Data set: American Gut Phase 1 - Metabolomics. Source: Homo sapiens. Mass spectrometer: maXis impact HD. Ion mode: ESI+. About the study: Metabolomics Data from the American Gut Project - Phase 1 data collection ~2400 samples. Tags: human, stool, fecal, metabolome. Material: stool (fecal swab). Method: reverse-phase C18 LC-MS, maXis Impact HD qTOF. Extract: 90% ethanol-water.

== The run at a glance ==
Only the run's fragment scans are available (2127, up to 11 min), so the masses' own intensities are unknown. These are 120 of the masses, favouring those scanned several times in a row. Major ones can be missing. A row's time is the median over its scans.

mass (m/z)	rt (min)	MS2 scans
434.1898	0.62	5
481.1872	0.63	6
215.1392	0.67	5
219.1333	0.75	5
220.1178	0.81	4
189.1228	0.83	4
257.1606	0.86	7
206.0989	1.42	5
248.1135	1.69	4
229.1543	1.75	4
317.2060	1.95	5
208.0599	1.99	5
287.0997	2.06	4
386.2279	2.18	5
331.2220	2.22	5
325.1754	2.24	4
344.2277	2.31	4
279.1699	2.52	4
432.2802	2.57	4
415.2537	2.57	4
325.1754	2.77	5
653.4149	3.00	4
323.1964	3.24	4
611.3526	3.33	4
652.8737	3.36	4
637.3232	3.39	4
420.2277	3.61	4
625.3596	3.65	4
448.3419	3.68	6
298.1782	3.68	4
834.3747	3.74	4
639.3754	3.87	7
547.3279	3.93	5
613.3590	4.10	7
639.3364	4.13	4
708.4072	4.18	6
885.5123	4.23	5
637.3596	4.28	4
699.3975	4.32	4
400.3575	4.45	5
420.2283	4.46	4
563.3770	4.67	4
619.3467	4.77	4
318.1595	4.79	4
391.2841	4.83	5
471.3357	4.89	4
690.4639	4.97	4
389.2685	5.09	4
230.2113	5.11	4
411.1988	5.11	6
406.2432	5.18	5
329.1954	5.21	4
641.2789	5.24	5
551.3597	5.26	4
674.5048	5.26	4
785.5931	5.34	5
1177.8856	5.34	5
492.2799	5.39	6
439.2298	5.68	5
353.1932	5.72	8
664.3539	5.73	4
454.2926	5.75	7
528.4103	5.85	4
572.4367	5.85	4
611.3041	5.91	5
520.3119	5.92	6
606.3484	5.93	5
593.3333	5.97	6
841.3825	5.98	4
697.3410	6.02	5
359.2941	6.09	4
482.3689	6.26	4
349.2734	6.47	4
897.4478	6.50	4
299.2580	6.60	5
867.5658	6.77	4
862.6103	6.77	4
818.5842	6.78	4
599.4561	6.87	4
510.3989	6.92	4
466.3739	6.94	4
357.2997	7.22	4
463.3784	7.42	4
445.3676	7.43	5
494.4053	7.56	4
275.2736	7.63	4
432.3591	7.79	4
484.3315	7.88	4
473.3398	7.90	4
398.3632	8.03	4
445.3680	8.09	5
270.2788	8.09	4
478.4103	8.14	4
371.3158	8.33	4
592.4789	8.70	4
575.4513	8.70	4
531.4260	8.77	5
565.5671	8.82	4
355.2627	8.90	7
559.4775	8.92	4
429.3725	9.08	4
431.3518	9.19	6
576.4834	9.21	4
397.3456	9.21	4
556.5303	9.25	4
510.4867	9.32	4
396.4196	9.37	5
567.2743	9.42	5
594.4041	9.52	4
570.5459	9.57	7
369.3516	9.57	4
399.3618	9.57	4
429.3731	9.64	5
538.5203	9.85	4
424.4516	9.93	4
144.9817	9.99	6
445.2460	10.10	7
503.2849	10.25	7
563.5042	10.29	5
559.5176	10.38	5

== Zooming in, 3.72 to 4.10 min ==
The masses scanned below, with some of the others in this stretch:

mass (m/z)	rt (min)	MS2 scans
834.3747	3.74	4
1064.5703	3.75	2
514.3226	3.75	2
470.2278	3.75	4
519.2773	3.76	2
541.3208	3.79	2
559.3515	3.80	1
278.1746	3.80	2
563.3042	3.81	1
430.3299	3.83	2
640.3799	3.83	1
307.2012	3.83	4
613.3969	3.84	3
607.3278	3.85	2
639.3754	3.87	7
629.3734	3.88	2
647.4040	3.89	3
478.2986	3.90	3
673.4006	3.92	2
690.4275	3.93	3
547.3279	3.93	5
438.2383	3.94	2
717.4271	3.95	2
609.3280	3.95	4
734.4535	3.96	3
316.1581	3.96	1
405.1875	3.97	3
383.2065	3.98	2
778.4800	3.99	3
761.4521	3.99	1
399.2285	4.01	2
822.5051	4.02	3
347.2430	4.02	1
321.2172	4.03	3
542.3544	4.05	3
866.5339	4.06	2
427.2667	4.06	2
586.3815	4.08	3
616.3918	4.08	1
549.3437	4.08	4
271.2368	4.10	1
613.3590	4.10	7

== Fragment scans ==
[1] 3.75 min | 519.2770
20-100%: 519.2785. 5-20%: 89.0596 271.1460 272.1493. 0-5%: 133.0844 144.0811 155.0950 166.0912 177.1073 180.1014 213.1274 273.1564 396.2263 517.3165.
Tentative composition C25H43O11+. A better scan would help confirm this.

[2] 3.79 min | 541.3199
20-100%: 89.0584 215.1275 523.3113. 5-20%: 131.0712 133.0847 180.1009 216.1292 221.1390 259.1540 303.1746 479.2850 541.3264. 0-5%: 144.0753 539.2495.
Likely formula C25H48O12 ([M+H]+, ion C25H49O12+). A better scan would help confirm this. Estimated probability 0.79.
Ranked candidates for C25H48O12 [M+H]+: O=C(O)CCCCCCCC(=O)OCCOCCOCCOCCOCCOCCOCCOCCO (in silico) (0.14) | none of these (0.86)
Peak assignments: m/z 133.0847 C6H13O3+ | m/z 215.1275 C11H19O4+ | m/z 221.1390 C10H21O5+ | m/z 259.1540 C13H23O5+ | m/z 479.2850 C23H43O10+ (C2H6O2 lost) | m/z 523.3113 C25H47O11+ (H2O lost) | m/z 541.3264 C25H49O12+ (precursor)

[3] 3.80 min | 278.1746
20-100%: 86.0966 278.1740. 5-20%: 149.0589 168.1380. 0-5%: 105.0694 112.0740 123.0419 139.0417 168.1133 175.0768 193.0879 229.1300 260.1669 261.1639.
Likely O=C(CCCCc1ccc(O)c(O)c1)N1CCCCC1 (C16H23NO3, [M+H]+). Estimated probability 0.75.
Ranked candidates for C16H23NO3 [M+H]+: O=C(CCCCc1ccc(O)c(O)c1)N1CCCCC1 (0.75) | none of these (0.25)
Peak assignments: m/z 86.0966 C5H12N+ (piece *N1CCCCC1) | m/z 105.0694 C8H9+ | m/z 149.0589 C9H9O2+ | m/z 168.1380 C10H18NO+ (piece *CCCCC(=O)N1CCCCC1) | m/z 278.1740 C16H24NO3+ (precursor)

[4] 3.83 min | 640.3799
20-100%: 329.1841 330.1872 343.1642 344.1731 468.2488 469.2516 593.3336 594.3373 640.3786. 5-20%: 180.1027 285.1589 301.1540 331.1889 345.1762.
Likely formula C35H50N4O7 ([M+H]+, ion C35H51N4O7+). The selected precursor is its M+1 isotope peak. Estimated probability 0.72.

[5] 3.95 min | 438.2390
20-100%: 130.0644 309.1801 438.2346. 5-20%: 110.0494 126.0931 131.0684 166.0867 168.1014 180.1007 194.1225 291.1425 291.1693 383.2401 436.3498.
Tentative composition C25H32N3O4+. Estimated probability 0.60.
Peak assignments: m/z 130.0644 C9H8N+ | m/z 166.0867 C9H12NO2+ | m/z 168.1014 C9H14NO2+ | m/z 180.1007 C10H14NO2+ | m/z 291.1693 C16H23N2O3+ | m/z 309.1801 C16H25N2O4+ | m/z 438.2346 C25H32N3O4+ (precursor)

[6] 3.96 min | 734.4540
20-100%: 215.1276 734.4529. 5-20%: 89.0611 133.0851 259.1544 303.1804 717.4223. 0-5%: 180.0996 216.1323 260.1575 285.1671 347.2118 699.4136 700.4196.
Likely formula C33H64O16 ([M+NH4]+, ion C33H68NO16+). Estimated probability 0.82.
Peak assignments: m/z 133.0851 C6H13O3+ | m/z 215.1276 C11H19O4+ | m/z 259.1544 C13H23O5+ | m/z 303.1804 C15H27O6+ | m/z 699.4136 C33H63O15+ (H2O + NH3 lost) | m/z 717.4223 C33H65O16+ (NH3 lost) | m/z 734.4529 C33H68NO16+ (precursor)

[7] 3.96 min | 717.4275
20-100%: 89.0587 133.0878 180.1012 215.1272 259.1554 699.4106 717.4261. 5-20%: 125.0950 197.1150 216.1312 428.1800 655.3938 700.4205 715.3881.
Elutes with scan 6, and together they fit one molecule, C33H64O16, as [M+NH4]+ there and [M+H]+ here. So this ion is probably C33H65O16+.
Ranked candidates for C33H64O16 [M+H]+: O=C(O)CCCCCCCC(=O)OCCOCCOCCOCCOCCOCCOCCOCCOCCOCCOCCOCCO (in silico) (0.17) | none of these (0.83)
Peak assignments: m/z 89.0587 C4H9O2+ | m/z 125.0950 C8H13O+ | m/z 215.1272 C11H19O4+ | m/z 699.4106 C33H63O15+ (H2O lost) | m/z 717.4261 C33H65O16+ (precursor)

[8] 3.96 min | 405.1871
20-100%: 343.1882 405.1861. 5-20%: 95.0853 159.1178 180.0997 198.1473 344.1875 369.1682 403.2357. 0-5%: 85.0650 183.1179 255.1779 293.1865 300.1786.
Likely formula C20H30O7 ([M+Na]+, ion C20H30NaO7+). Estimated probability 0.71.
Peak assignments: m/z 85.0650 C5H9O+ | m/z 95.0853 C7H11+ | m/z 293.1865 C19H26NaO+ | m/z 343.1882 C19H28NaO4+ (CH2O3 lost) | m/z 405.1861 C20H30NaO7+ (precursor)

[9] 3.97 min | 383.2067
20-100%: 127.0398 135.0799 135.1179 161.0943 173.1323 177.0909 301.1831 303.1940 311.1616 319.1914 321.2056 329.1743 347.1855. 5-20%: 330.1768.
Appears at about the same time as scan 8, and together they fit one molecule, C20H30O7, as [M+Na]+ there and [M+H]+ here. That would make the ion C20H31O7+.
Peak assignments: m/z 135.0799 C9H11O+ | m/z 173.1323 C13H17+ | m/z 177.0909 C11H13O2+ | m/z 303.1940 C19H27O3+ (CH4O4 lost) | m/z 311.1616 C20H23O3+ | m/z 321.2056 C19H29O4+ (CH2O3 lost) | m/z 329.1743 C20H25O4+ (3 H2O lost) | m/z 347.1855 C20H27O5+ (2 H2O lost)

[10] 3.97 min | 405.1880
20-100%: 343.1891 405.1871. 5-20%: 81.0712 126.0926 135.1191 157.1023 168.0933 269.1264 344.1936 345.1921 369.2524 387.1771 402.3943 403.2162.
Tentative composition C20H30NaO7+.

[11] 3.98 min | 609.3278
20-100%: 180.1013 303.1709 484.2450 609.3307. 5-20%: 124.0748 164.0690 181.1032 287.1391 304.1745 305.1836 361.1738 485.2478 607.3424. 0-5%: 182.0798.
Likely formula C33H44N4O7 ([M+H]+, ion C33H45N4O7+). Estimated probability 0.84.
Peak assignments: m/z 124.0748 C7H10NO+ | m/z 180.1013 C10H14NO2+ | m/z 182.0798 C9H12NO3+ | m/z 287.1391 C16H19N2O3+ | m/z 303.1709 C17H23N2O3+ | m/z 305.1836 C17H25N2O3+ | m/z 361.1738 C19H25N2O5+ | m/z 609.3307 C33H45N4O7+ (precursor)

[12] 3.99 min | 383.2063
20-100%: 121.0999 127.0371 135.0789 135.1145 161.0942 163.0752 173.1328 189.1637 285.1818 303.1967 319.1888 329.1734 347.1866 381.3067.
Comes out with scan 8, and the two masses fit one molecule, C20H30O7, as [M+Na]+ there and [M+H]+ here. The ion is then C20H31O7+.

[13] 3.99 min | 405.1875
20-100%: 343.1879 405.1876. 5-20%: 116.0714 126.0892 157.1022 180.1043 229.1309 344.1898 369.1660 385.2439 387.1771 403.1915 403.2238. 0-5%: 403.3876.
Tentative composition C20H30NaO7+. Estimated probability 0.84.
Peak assignments: m/z 343.1879 C19H28NaO4+ (CH2O3 lost) | m/z 387.1771 C20H28NaO6+ (H2O lost) | m/z 405.1876 C20H30NaO7+ (precursor)

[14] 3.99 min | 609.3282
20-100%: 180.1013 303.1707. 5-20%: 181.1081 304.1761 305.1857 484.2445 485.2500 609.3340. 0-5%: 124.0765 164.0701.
Likely formula C33H44N4O7 ([M+H]+, ion C33H45N4O7+). Estimated probability 0.84.
Peak assignments: m/z 164.0701 C9H10NO2+ | m/z 180.1013 C10H14NO2+ | m/z 181.1081 C8H13N4O+ | m/z 303.1707 C17H23N2O3+ | m/z 305.1857 C17H25N2O3+

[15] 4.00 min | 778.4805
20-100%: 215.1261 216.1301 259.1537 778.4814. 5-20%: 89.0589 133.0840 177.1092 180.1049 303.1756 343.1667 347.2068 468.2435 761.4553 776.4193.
Likely formula C35H68O17 ([M+NH4]+, ion C35H72NO17+). A better scan would help confirm this. Estimated probability 0.91.
Ranked candidates for C35H68O17 [M+NH4]+: O=C(O)CCCCCCCC(=O)OCCOCCOCCOCCOCCOCCOCCOCCOCCOCCOCCOCCOCCO (in silico) (0.18) | none of these (0.82)
Peak assignments: m/z 89.0589 C4H9O2+ | m/z 215.1261 C11H19O4+ | m/z 259.1537 C13H23O5+ | m/z 343.1667 C24H23O2+ | m/z 347.2068 C17H31O7+ | m/z 778.4814 C35H72NO17+ (precursor)

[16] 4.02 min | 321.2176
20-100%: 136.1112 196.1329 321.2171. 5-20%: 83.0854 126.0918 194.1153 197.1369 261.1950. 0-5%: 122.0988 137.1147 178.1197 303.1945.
Tentative composition C18H29N2O3+. Estimated probability 0.81.
Peak assignments: m/z 83.0854 C6H11+ | m/z 126.0918 C7H12NO+ | m/z 136.1112 C9H14N+ | m/z 196.1329 C11H18NO2+ | m/z 261.1950 C16H25N2O+ (C2H4O2 lost) | m/z 321.2171 C18H29N2O3+ (precursor)

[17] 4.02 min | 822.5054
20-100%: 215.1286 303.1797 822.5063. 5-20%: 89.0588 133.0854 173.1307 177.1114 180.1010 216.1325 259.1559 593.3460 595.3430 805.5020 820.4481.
Tentative composition C37H76NO18+. A better scan would help confirm this. Estimated probability 0.90.
Peak assignments: m/z 89.0588 C4H9O2+ | m/z 133.0854 C6H13O3+ | m/z 177.1114 C8H17O4+ | m/z 180.1010 C10H14NO2+ | m/z 215.1286 C14H17NO+• | m/z 259.1559 C16H21NO2+• | m/z 303.1797 C15H27O6+ | m/z 822.5063 C37H76NO18+ (precursor)

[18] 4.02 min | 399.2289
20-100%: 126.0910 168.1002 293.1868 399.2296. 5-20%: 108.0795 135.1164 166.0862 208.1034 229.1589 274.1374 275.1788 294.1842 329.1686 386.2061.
By mass alone: 135.1164 C10H15+, 108.0795 C7H10N+.

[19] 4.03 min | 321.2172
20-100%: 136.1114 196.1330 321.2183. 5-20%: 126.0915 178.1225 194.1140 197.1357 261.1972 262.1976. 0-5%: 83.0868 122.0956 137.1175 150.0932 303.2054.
Tentative composition C18H29N2O3+. Estimated probability 0.81.
Peak assignments: m/z 126.0915 C7H12NO+ | m/z 136.1114 C9H14N+ | m/z 178.1225 C11H16NO+ | m/z 196.1330 C11H18NO2+ | m/z 303.2054 C18H27N2O2+ (H2O lost) | m/z 321.2183 C18H29N2O3+ (precursor)

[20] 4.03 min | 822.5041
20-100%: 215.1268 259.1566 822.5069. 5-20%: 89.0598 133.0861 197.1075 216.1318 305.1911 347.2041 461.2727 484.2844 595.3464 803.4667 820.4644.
Tentative composition C37H76NO18+. A better scan would help confirm this. Estimated probability 0.89.
Peak assignments: m/z 89.0598 C4H9O2+ | m/z 133.0861 C6H13O3+ | m/z 215.1268 C11H19O4+ | m/z 259.1566 C16H21NO2+• | m/z 347.2041 C17H31O7+ | m/z 822.5069 C37H76NO18+ (precursor)

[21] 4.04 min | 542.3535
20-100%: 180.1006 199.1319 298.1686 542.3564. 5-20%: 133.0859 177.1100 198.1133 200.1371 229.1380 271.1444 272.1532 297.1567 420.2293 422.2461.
Tentative composition C25H52NO11+. A better scan would help confirm this. Estimated probability 0.81.
Peak assignments: m/z 133.0859 C6H13O3+ | m/z 180.1006 C10H14NO2+ | m/z 199.1319 C11H19O3+ | m/z 297.1567 C15H23NO5+• | m/z 542.3564 C25H52NO11+ (precursor)

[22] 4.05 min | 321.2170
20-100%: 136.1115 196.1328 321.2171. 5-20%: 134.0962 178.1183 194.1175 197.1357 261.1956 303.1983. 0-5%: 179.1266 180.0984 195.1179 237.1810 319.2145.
Tentative composition C18H29N2O3+. Estimated probability 0.81.
Peak assignments: m/z 134.0962 C9H12N+ | m/z 136.1115 C9H14N+ | m/z 194.1175 C11H16NO2+ | m/z 196.1328 C11H18NO2+ | m/z 261.1956 C16H25N2O+ (C2H4O2 lost) | m/z 321.2171 C18H29N2O3+ (precursor)

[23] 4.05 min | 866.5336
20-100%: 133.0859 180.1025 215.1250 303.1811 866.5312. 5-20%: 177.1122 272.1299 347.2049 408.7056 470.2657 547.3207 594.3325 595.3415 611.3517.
Composition C39H80NO19+; not identified further. A better scan would help confirm this.

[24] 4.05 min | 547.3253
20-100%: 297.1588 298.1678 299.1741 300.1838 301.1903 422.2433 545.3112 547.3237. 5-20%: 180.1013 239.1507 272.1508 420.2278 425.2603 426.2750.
Likely formula C32H42N4O4 ([M+H]+, ion C32H43N4O4+). A better scan would help confirm this. Estimated probability 0.72.
Peak assignments: m/z 180.1013 C10H14NO2+ | m/z 272.1508 C16H20N2O2+• | m/z 297.1588 C18H21N2O2+ | m/z 298.1678 C18H22N2O2+• | m/z 299.1741 C18H23N2O2+ | m/z 300.1838 C18H24N2O2+• | m/z 301.1903 C18H25N2O2+ | m/z 420.2278 C25H30N3O3+ | m/z 422.2433 C25H32N3O3+ | m/z 426.2750 C25H36N3O3+ | m/z 547.3237 C32H43N4O4+ (precursor)

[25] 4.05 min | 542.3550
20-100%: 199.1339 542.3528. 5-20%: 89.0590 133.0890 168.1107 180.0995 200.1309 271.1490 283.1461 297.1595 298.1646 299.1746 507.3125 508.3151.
Tentative composition C25H52NO11+. A better scan would help confirm this. Estimated probability 0.80.
Peak assignments: m/z 89.0590 C4H9O2+ | m/z 199.1339 C14H17N+• | m/z 283.1461 C22H19+ | m/z 298.1646 C15H24NO5+ | m/z 507.3125 C25H47O10+ (H2O + NH3 lost) | m/z 542.3528 C25H52NO11+ (precursor)

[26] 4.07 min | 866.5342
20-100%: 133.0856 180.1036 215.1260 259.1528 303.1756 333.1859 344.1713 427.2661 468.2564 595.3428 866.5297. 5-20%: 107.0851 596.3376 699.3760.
Composition C39H80NO19+; not identified further. A better scan would help confirm this.

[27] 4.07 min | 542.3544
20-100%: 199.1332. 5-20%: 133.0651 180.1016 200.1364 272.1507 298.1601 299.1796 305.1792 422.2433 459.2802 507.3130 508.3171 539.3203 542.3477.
Tentative composition C25H52NO11+. A better scan would help confirm this. Estimated probability 0.80.
Peak assignments: m/z 133.0651 C9H9O+ | m/z 180.1016 C10H14NO2+ | m/z 199.1332 C11H19O3+ | m/z 459.2802 C20H43O11+ (C5H9N lost) | m/z 507.3130 C25H47O10+ (H2O + NH3 lost) | m/z 542.3477 C25H52NO11+ (precursor)

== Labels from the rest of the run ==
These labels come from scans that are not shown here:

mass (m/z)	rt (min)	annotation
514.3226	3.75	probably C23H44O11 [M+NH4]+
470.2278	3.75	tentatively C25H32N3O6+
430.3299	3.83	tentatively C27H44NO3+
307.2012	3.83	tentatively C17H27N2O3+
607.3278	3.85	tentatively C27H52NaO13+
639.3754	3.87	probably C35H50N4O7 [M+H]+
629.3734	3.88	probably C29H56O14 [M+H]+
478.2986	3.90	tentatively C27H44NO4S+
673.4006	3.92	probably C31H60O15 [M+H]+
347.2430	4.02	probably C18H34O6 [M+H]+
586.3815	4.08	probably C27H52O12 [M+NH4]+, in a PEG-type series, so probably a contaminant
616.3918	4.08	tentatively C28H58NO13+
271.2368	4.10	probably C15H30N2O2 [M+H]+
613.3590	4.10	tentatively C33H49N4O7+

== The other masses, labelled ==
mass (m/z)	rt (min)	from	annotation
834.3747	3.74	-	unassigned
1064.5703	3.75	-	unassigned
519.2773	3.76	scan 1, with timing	tentatively C25H43O11+, though it may just be [M+Na]+ of the molecule that gives 514.3226 (C23H44O11)
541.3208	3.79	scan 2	probably C25H48O12 [M+H]+
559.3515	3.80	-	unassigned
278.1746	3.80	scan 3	likely O=C(CCCCc1ccc(O)c(O)c1)N1CCCCC1, C16H23NO3 [M+H]+
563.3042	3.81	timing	probably [M+Na]+ of the molecule that gives 541.3208 (C25H48O12)
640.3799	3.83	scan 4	perhaps an isotope peak of C35H51N4O7+
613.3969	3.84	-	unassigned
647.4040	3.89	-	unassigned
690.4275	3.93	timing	probably [M+NH4]+ of the molecule that gives 673.4006 (C31H60O15)
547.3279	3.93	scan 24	probably C32H42N4O4 [M+H]+
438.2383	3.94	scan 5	tentatively C25H32N3O4+
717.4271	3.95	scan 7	probably C33H64O16 [M+H]+
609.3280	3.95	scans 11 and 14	probably C33H44N4O7 [M+H]+
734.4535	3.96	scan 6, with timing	probably [M+NH4]+ of the molecule that gives 717.4271 (C33H64O16)
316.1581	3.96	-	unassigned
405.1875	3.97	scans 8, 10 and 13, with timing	probably [M+Na]+ of the molecule that gives 383.2065 (C20H30O7)
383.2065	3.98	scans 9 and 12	probably C20H30O7 [M+H]+
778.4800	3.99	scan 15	probably C35H68O17 [M+NH4]+, in a PEG-type series, so probably a contaminant
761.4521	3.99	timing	probably [M+H]+ of the molecule that gives 778.4800 (C35H68O17), in a PEG-type series, so probably a contaminant
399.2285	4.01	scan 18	unassigned
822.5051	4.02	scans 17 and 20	tentatively C37H76NO18+, in a PEG-type series, so probably a contaminant
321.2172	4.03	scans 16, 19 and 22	tentatively C18H29N2O3+
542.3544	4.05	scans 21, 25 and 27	tentatively C25H52NO11+, in a PEG-type series, so probably a contaminant
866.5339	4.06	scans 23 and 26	probably C39H80NO19+, in a PEG-type series, so probably a contaminant
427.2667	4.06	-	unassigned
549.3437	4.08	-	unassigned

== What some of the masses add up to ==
- At 3.79 min, 2 masses probably come from one molecule, C25H48O12: 541.3208 [M+H]+ and 563.3042 [M+Na]+.
- At 3.92 min, 2 masses probably come from one molecule, C31H60O15: 673.4006 [M+H]+ and 690.4275 [M+NH4]+.
- At 3.95 min, 2 masses probably come from one molecule, C33H64O16: 717.4271 [M+H]+ and 734.4535 [M+NH4]+.
- At 3.98 min, 2 masses probably come from one molecule, C20H30O7: 383.2065 [M+H]+ and 405.1875 [M+Na]+.
- At 3.99 min, 2 masses probably come from one molecule, C35H68O17, in a PEG-type series, so probably a contaminant: 778.4800 [M+NH4]+ and 761.4521 [M+H]+.